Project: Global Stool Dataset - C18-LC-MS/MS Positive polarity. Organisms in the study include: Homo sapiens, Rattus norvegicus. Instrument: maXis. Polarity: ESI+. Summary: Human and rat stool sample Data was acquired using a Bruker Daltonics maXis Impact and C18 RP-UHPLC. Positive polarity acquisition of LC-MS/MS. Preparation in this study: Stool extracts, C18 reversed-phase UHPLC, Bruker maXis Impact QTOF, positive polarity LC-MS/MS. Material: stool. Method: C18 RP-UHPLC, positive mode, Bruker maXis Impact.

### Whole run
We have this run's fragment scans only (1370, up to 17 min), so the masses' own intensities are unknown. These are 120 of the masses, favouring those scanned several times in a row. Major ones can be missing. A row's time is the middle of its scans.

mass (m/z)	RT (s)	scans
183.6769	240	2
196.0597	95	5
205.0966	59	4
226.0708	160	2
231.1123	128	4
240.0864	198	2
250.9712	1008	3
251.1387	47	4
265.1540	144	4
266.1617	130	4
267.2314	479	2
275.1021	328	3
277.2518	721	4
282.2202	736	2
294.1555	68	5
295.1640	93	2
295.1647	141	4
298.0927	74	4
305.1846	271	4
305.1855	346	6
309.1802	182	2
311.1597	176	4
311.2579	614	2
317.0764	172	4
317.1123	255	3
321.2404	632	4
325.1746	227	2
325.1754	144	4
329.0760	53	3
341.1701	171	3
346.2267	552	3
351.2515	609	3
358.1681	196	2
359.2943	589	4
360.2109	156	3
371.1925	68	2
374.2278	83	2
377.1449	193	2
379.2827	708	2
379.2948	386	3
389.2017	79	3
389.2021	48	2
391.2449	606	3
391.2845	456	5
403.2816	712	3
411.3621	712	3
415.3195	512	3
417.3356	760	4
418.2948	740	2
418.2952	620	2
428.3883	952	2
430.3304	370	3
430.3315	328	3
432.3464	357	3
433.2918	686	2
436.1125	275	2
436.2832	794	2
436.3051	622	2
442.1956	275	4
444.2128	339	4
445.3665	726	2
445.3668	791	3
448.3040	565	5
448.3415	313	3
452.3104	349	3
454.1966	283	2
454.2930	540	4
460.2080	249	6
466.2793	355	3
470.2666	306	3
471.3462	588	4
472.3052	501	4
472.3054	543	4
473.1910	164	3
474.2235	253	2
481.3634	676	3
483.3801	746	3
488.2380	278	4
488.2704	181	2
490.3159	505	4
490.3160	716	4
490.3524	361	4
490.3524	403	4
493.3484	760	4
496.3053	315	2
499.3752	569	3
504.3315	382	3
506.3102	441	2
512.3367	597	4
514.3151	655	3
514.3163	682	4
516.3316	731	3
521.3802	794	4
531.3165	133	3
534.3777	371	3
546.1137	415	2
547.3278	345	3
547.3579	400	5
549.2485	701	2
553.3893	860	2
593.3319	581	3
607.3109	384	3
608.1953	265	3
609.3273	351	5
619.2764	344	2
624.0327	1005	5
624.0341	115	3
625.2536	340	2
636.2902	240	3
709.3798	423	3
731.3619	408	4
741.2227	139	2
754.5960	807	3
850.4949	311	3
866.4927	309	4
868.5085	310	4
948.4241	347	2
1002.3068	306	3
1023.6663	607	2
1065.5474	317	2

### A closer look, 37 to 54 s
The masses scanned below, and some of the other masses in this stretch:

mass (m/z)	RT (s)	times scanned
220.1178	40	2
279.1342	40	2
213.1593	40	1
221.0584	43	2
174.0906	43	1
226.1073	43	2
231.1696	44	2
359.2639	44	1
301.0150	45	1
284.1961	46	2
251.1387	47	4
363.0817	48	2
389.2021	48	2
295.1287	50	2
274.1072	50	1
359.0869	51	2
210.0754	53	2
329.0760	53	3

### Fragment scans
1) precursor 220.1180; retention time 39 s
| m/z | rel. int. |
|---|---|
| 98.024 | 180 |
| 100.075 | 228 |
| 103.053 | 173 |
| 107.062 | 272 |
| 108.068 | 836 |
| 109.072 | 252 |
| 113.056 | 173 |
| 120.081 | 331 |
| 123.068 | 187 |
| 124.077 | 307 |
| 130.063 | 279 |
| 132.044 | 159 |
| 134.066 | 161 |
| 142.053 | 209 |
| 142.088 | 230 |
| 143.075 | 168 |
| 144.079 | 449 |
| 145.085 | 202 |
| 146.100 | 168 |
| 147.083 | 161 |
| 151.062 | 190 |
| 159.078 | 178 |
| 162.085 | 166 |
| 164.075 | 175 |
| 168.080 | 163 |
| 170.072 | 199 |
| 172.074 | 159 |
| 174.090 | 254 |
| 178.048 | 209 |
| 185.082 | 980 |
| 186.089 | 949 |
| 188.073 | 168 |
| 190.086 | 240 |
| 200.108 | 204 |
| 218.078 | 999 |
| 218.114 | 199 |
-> Tentative composition C9H18NO5+. A better scan would help confirm this. Some main peaks are unassigned, so the spectrum may be mixed.

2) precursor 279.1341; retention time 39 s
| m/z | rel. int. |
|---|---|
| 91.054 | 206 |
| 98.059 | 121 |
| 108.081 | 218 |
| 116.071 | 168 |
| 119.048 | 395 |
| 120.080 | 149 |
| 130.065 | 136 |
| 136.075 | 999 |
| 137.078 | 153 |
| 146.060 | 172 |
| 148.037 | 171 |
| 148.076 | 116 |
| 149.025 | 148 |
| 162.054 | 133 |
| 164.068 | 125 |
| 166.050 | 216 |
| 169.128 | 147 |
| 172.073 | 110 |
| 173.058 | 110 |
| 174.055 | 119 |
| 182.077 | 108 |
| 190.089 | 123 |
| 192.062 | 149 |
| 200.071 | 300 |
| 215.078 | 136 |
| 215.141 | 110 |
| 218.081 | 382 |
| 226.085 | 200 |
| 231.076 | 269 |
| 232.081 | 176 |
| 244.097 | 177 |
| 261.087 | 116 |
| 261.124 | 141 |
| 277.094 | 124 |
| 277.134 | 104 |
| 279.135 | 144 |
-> [M+H]+ of C14H18N2O4; a weak lead is tyrosyl-proline, NC(Cc1ccc(O)cc1)C(=O)N1CCCC1C(=O)O or something close to it. A better scan would help confirm this. (p = 0.64).
Candidates for C14H18N2O4 [M+H]+, with the chance of each:
tyrosyl-proline, NC(Cc1ccc(O)cc1)C(=O)N1CCCC1C(=O)O 43%
not listed 57%
Peak formulas, by exact mass:
m/z 91.054 C7H7+
m/z 98.059 C5H8NO+
m/z 108.081 C7H10N+
m/z 116.071 C5H10NO2+
m/z 119.048 C8H7O+
m/z 120.080 C8H10N+
m/z 130.065 C9H8N+
m/z 136.075 C8H10NO+
m/z 146.060 C9H8NO+
m/z 148.076 C9H10NO+
m/z 162.054 C9H8NO2+
m/z 166.050 C8H8NO3+
m/z 174.055 C10H8NO2+
m/z 218.081 C12H12NO3+ (C2H7NO lost)
m/z 226.085 C14H12NO2+ (2 H2O + NH3 lost)
m/z 231.076 C12H11N2O3+
m/z 244.097 C14H14NO3+ (H2O + NH3 lost)
m/z 261.124 C14H17N2O3+ (H2O lost)
m/z 279.135 C14H19N2O4+ (precursor)

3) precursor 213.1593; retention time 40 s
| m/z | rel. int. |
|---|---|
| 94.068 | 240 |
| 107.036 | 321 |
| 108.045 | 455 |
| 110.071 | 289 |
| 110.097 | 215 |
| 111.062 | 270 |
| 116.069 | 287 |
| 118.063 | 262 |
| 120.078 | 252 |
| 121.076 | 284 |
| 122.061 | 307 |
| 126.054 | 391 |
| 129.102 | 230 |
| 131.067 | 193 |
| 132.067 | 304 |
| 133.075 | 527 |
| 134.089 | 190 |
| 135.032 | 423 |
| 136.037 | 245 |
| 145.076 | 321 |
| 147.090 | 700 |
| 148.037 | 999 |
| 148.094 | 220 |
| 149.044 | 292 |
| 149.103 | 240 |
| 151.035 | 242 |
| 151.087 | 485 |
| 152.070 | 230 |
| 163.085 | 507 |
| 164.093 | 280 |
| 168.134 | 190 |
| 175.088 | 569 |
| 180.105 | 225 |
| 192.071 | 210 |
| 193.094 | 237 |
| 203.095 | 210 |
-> Tentative composition C11H21N2O2+. Some main peaks are unassigned, so the spectrum may be mixed.

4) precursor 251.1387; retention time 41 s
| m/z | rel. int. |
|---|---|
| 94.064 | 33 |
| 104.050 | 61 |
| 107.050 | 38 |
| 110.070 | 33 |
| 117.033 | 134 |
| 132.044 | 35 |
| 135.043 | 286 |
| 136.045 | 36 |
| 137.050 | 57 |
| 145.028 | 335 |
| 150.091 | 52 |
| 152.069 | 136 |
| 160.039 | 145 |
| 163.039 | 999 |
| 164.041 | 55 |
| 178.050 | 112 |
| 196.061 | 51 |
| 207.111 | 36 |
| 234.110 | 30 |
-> [M+H]+ of C13H18N2O3, probably Caffeoyl putrescin, NCCCCNC(=O)C=Cc1ccc(O)c(O)c1. (p = 0.83).
Candidates for C13H18N2O3 [M+H]+, with the chance of each:
Caffeoyl putrescin, NCCCCNC(=O)C=Cc1ccc(O)c(O)c1 83%
not listed 17%
Peak formulas, by exact mass:
m/z 104.050 C7H6N+
m/z 117.033 C8H5O+
m/z 135.043 C8H7O2+ (*C=Cc1ccc(O)c(O)c1)
m/z 150.091 C9H12NO+
m/z 152.069 C8H10NO2+ (C5H9NO lost)
m/z 163.039 C9H7O3+ caffeoyl acylium

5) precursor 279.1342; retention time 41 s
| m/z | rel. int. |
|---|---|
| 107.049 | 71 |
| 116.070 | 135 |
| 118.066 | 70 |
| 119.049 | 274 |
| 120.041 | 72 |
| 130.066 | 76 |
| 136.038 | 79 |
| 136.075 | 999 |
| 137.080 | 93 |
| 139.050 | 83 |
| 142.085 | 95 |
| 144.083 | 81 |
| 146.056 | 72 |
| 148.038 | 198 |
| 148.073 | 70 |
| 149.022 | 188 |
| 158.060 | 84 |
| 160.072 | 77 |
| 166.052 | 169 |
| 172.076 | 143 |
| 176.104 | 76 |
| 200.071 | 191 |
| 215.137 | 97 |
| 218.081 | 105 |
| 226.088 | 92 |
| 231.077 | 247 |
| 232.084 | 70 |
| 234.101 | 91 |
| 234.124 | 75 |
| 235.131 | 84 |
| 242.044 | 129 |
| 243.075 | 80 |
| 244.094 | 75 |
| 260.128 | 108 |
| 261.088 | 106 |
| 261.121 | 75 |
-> C14H19N2O4+; most likely C14H18N2O4 as [M+H]+. No structure assigned. A better scan would help confirm this. (p = 0.77).
Peak formulas, by exact mass:
m/z 107.049 C7H7O+
m/z 116.070 C5H10NO2+
m/z 119.049 C8H7O+
m/z 130.066 C9H8N+
m/z 136.075 C8H10NO+
m/z 139.050 C6H7N2O2+
m/z 142.085 C7H12NO2+
m/z 148.038 C8H6NO2+
m/z 149.022 C8H5O3+
m/z 158.060 C10H8NO+
m/z 166.052 C11H6N2+•
m/z 172.076 C11H10NO+
m/z 200.071 C12H10NO2+
m/z 218.081 C12H12NO3+ (C2H7NO lost)
m/z 261.121 C14H17N2O3+ (H2O lost)

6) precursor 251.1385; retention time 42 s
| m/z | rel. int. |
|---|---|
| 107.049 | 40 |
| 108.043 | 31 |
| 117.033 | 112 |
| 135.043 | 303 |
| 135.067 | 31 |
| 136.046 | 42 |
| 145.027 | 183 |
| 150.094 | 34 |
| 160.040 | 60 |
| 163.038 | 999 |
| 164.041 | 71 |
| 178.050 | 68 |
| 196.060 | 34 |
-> [M+H]+ of C13H18N2O3, probably Caffeoyl putrescin, NCCCCNC(=O)C=Cc1ccc(O)c(O)c1. (p = 0.84).
Candidates for C13H18N2O3 [M+H]+, with the chance of each:
Caffeoyl putrescin, NCCCCNC(=O)C=Cc1ccc(O)c(O)c1 84%
not listed 16%
Peak formulas, by exact mass:
m/z 107.049 C7H7O+
m/z 117.033 C8H5O+
m/z 135.043 C8H7O2+ (*C=Cc1ccc(O)c(O)c1)
m/z 163.038 C9H7O3+ caffeoyl acylium
m/z 178.050 C9H8NO3+ (*NC(=O)C=Cc1ccc(O)c(O)c1)

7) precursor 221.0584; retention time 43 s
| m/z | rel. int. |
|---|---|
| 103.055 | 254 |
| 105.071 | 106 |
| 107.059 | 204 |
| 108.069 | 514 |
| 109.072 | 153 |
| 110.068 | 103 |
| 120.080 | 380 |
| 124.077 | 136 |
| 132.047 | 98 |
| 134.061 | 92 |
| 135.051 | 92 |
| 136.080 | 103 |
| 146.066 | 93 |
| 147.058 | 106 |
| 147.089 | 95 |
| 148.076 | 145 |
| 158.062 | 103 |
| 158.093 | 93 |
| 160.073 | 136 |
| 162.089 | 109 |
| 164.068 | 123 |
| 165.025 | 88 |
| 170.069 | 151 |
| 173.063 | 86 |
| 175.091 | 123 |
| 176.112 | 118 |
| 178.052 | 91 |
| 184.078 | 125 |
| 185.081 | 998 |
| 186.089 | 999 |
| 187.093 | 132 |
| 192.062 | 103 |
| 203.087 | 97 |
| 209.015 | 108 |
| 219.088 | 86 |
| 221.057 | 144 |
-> C10H10ClN4+; most likely C10H9ClN4 as [M+H]+. No structure assigned. (p = 0.81).
Peak formulas, by exact mass:
m/z 108.069 C6H8N2+•
m/z 120.080 C8H10N+
m/z 160.073 C8H8N4+•
m/z 162.089 C8H10N4+•
m/z 185.081 C10H9N4+ (HCl lost)
m/z 186.089 C10H10N4+•
m/z 221.057 C10H10ClN4+ (precursor)

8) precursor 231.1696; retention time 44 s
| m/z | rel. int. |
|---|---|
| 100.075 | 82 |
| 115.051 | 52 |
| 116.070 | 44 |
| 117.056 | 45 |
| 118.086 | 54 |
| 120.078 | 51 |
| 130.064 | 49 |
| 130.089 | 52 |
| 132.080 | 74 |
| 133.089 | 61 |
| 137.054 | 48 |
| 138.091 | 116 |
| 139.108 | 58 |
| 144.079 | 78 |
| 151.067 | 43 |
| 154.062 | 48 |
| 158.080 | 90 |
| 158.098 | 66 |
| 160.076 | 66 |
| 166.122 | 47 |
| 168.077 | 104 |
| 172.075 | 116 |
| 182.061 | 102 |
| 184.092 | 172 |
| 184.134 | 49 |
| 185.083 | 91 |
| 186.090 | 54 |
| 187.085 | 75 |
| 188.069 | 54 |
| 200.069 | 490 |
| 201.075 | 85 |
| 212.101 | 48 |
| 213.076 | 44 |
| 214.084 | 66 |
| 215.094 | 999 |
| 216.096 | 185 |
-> Tentative composition C11H23N2O3+. A better scan would help confirm this. Some main peaks are unassigned, so the spectrum may be mixed.

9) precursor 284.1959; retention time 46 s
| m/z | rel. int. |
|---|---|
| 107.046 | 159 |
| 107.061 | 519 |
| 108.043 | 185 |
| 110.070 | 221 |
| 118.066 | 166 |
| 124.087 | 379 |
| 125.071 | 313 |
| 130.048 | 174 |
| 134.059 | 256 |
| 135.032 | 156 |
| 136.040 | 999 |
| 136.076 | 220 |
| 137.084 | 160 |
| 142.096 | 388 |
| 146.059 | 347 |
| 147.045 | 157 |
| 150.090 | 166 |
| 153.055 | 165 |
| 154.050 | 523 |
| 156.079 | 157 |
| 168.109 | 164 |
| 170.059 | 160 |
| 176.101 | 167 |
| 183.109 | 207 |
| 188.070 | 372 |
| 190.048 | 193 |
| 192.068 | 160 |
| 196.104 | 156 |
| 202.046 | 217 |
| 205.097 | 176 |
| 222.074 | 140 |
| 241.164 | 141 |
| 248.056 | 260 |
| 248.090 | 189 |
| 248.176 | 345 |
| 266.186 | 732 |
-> Tentative composition C14H26N3O3+. The call may need more than this one scan.

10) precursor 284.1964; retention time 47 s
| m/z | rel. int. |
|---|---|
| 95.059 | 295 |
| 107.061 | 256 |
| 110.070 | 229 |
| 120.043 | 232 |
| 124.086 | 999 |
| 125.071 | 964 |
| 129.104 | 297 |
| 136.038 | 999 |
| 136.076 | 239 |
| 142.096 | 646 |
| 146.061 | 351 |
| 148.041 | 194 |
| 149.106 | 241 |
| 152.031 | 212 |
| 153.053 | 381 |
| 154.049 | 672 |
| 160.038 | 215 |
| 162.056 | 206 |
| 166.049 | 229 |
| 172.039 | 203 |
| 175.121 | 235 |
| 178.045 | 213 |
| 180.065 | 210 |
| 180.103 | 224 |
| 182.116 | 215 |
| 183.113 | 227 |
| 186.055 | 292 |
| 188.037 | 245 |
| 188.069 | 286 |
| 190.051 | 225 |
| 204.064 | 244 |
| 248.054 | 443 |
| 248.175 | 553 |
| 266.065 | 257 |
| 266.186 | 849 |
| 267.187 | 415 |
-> Tentative composition C14H26N3O3+. (p = 0.60).
Peak formulas, by exact mass:
m/z 95.059 C5H7N2+
m/z 107.061 C6H7N2+
m/z 110.070 C5H8N3+
m/z 124.086 C6H10N3+
m/z 125.071 C6H9N2O+
m/z 136.038 C7H6NO2+
m/z 136.076 C8H10NO+
m/z 142.096 C6H12N3O+
m/z 146.061 C9H8NO+
m/z 149.106 C9H13N2+
m/z 153.053 C6H7N3O2+•
m/z 154.049 C7H8NO3+
m/z 182.116 C10H16NO2+
m/z 248.175 C14H22N3O+ (2 H2O lost)
m/z 266.186 C14H24N3O2+ (H2O lost)

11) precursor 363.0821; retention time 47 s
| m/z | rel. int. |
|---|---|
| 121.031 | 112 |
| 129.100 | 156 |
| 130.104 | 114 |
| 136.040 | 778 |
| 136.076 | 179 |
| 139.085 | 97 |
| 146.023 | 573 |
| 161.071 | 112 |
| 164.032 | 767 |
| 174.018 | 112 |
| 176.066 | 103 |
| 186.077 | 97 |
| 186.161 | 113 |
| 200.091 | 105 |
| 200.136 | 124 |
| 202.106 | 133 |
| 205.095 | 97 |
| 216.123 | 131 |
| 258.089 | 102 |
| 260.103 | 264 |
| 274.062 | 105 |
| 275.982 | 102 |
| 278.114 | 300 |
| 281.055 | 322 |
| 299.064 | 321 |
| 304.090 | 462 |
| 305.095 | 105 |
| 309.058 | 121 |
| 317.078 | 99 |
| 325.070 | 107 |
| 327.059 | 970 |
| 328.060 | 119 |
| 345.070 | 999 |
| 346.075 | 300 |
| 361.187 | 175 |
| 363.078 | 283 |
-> Neutral losses: H2O to 345.070. Fragments with one fitting formula: 136.076 C8H10NO+. Often a marker: 136.076 (tyrosine immonium); isomers are possible.

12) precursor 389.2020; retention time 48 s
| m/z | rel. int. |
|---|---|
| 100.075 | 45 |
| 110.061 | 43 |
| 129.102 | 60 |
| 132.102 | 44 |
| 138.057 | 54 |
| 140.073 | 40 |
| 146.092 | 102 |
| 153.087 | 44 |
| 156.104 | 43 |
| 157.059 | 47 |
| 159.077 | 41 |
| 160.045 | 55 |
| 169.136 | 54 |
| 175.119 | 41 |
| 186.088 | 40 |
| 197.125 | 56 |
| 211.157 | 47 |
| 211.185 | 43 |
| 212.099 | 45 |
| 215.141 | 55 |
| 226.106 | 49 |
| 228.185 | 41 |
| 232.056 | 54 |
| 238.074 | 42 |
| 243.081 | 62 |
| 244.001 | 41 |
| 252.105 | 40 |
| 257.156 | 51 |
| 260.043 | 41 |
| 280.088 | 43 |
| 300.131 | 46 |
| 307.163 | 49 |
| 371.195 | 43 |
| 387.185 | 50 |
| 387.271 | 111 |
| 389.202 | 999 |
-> Tentative composition C16H29N4O7+. A better scan would help confirm this.

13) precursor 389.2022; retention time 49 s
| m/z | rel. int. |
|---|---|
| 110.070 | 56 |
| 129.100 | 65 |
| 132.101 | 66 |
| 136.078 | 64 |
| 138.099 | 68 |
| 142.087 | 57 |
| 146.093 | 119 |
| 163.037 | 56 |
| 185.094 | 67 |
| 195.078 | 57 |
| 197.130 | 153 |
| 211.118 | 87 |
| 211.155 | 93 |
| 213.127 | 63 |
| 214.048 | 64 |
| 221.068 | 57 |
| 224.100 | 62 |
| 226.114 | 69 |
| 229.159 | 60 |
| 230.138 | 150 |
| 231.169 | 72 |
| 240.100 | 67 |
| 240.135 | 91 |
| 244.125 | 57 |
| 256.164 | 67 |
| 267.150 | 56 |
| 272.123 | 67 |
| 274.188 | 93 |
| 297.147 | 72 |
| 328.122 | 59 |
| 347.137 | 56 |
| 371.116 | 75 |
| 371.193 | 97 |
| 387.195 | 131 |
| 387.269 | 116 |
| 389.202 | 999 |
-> C16H29N4O7+; most likely C16H28N4O7 as [M+H]+. No structure assigned. A better scan would help confirm this. (p = 0.82).
Peak formulas, by exact mass:
m/z 132.101 C6H14NO2+
m/z 163.037 C7H5N3O2+•
m/z 195.078 C12H9N3+•
m/z 211.155 C10H19N4O+
m/z 214.048 C12H8NO3+
m/z 230.138 C11H20NO4+
m/z 231.169 C11H23N2O3+
m/z 256.164 C12H22N3O3+
m/z 272.123 C11H18N3O5+

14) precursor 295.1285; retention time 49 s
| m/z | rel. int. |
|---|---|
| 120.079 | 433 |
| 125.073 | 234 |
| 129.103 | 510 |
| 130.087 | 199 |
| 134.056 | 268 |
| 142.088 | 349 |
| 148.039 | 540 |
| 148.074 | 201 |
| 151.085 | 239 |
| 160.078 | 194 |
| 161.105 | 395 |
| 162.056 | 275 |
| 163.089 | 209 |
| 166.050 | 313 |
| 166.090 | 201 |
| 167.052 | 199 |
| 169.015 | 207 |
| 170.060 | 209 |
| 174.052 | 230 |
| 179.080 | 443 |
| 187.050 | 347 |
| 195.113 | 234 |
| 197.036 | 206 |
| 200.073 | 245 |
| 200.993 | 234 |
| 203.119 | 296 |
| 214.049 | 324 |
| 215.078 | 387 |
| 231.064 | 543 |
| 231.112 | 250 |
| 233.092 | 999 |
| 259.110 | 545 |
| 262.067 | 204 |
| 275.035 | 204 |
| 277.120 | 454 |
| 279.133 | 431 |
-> C14H19N2O5+; most likely C14H18N2O5 as [M+H]+. No structure assigned.

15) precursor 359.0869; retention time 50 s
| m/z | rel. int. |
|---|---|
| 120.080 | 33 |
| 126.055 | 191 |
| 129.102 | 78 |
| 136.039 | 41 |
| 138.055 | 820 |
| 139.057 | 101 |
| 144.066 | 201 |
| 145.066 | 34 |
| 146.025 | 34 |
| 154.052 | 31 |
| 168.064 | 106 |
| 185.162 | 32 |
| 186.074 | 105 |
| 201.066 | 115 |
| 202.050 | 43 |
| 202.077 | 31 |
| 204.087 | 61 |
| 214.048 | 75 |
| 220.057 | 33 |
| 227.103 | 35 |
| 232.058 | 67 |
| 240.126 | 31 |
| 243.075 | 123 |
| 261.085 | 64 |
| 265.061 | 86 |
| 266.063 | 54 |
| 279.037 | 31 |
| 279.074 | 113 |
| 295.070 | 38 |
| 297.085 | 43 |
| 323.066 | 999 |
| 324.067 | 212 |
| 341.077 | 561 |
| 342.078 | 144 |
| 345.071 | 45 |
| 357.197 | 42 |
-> C17H15N2O7+; most likely C17H14N2O7 as [M+H]+. No structure assigned. (p = 0.77).
Peak formulas, by exact mass:
m/z 126.055 C6H8NO2+
m/z 136.039 C7H6NO2+
m/z 138.055 C7H8NO2+
m/z 201.066 C11H9N2O2+
m/z 202.050 C11H8NO3+
m/z 214.048 C12H8NO3+
m/z 243.075 C13H11N2O3+
m/z 261.085 C13H13N2O4+ (C4H2O3 lost)
m/z 265.061 C15H9N2O3+ (C2H6O4 lost)
m/z 279.074 C13H13NO6+•
m/z 297.085 C16H13N2O4+ (CH2O3 lost)
m/z 323.066 C17H11N2O5+ (2 H2O lost)
m/z 341.077 C17H13N2O6+ (H2O lost)
m/z 345.071 C16H13N2O7+ (CH2 lost)

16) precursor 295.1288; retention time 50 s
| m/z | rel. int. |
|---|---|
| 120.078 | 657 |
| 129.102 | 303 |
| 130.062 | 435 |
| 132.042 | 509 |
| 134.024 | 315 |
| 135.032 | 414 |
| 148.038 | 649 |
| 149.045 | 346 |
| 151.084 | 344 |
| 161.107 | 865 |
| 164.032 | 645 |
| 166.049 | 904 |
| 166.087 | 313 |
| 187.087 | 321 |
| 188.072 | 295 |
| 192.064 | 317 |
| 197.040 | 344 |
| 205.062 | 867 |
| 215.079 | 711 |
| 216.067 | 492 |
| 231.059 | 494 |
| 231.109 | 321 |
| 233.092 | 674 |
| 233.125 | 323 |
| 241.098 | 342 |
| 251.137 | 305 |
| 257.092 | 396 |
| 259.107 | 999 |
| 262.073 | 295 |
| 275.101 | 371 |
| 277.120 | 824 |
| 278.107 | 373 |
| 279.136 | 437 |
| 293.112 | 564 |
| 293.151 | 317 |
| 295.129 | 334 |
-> Tentative composition C14H19N2O5+.

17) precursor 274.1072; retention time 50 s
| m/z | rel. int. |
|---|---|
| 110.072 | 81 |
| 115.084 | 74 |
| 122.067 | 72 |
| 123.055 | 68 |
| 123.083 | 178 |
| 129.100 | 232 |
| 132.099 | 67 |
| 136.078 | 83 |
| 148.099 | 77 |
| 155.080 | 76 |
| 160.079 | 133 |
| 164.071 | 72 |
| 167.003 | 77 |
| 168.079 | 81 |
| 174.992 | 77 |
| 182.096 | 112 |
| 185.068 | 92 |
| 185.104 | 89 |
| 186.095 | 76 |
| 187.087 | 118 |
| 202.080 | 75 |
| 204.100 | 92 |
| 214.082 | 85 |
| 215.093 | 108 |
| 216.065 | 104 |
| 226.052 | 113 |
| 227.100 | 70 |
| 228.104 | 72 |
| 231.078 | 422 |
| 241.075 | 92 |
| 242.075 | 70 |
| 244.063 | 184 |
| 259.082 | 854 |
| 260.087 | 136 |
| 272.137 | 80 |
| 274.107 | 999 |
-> Tentative composition C15H16NO4+.

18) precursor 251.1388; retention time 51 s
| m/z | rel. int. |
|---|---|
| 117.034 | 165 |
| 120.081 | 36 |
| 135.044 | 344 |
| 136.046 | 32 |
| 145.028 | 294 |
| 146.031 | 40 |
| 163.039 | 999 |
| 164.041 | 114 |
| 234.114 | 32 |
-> [M+H]+ of C13H18N2O3, probably Caffeoyl putrescin, NCCCCNC(=O)C=Cc1ccc(O)c(O)c1. (p = 0.88).
Candidates for C13H18N2O3 [M+H]+, with the chance of each:
Caffeoyl putrescin, NCCCCNC(=O)C=Cc1ccc(O)c(O)c1 88%
not listed 12%
Peak formulas, by exact mass:
m/z 117.034 C8H5O+
m/z 135.044 C8H7O2+ (*C=Cc1ccc(O)c(O)c1)
m/z 163.039 C9H7O3+ caffeoyl acylium

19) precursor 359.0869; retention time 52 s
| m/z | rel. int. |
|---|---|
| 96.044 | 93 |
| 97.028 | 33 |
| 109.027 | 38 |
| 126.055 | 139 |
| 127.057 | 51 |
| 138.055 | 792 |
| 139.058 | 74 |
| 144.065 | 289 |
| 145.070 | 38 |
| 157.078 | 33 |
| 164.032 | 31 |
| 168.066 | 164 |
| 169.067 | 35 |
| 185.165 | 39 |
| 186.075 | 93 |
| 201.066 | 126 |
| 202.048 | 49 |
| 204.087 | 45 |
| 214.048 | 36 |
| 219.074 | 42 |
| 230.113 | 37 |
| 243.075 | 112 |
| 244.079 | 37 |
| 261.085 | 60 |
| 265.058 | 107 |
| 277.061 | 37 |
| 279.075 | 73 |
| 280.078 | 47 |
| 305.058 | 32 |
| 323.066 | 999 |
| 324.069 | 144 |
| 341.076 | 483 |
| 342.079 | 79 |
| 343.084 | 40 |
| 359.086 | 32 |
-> Neutral losses: H2O to 341.076, 2 H2O to 323.066. Fragments with one fitting formula: 168.066 C8H10NO3+, 144.065 C6H10NO3+, 138.055 C7H8NO2+, 126.055 C6H8NO2+, 96.044 C5H6NO+.

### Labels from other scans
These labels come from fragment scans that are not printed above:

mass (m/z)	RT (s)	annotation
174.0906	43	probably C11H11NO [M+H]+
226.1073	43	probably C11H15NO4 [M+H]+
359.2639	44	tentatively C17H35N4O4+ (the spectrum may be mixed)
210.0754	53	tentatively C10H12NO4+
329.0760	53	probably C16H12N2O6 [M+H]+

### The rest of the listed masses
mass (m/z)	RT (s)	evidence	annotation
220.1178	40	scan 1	tentatively C9H18NO5+ (the spectrum may be mixed)
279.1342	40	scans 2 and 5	tentatively tyrosyl-proline or an isomer, C14H18N2O4 [M+H]+
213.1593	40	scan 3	tentatively C11H21N2O2+ (the spectrum may be mixed)
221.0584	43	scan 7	probably C10H9ClN4 [M+H]+
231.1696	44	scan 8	tentatively C11H23N2O3+ (the spectrum may be mixed)
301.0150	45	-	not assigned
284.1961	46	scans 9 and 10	tentatively C14H26N3O3+
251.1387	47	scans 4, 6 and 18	likely Caffeoyl putrescin, C13H18N2O3 [M+H]+
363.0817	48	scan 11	not assigned
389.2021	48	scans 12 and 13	probably C16H28N4O7 [M+H]+
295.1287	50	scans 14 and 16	probably C14H18N2O5 [M+H]+
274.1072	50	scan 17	tentatively C15H16NO4+
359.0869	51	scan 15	probably C17H14N2O7 [M+H]+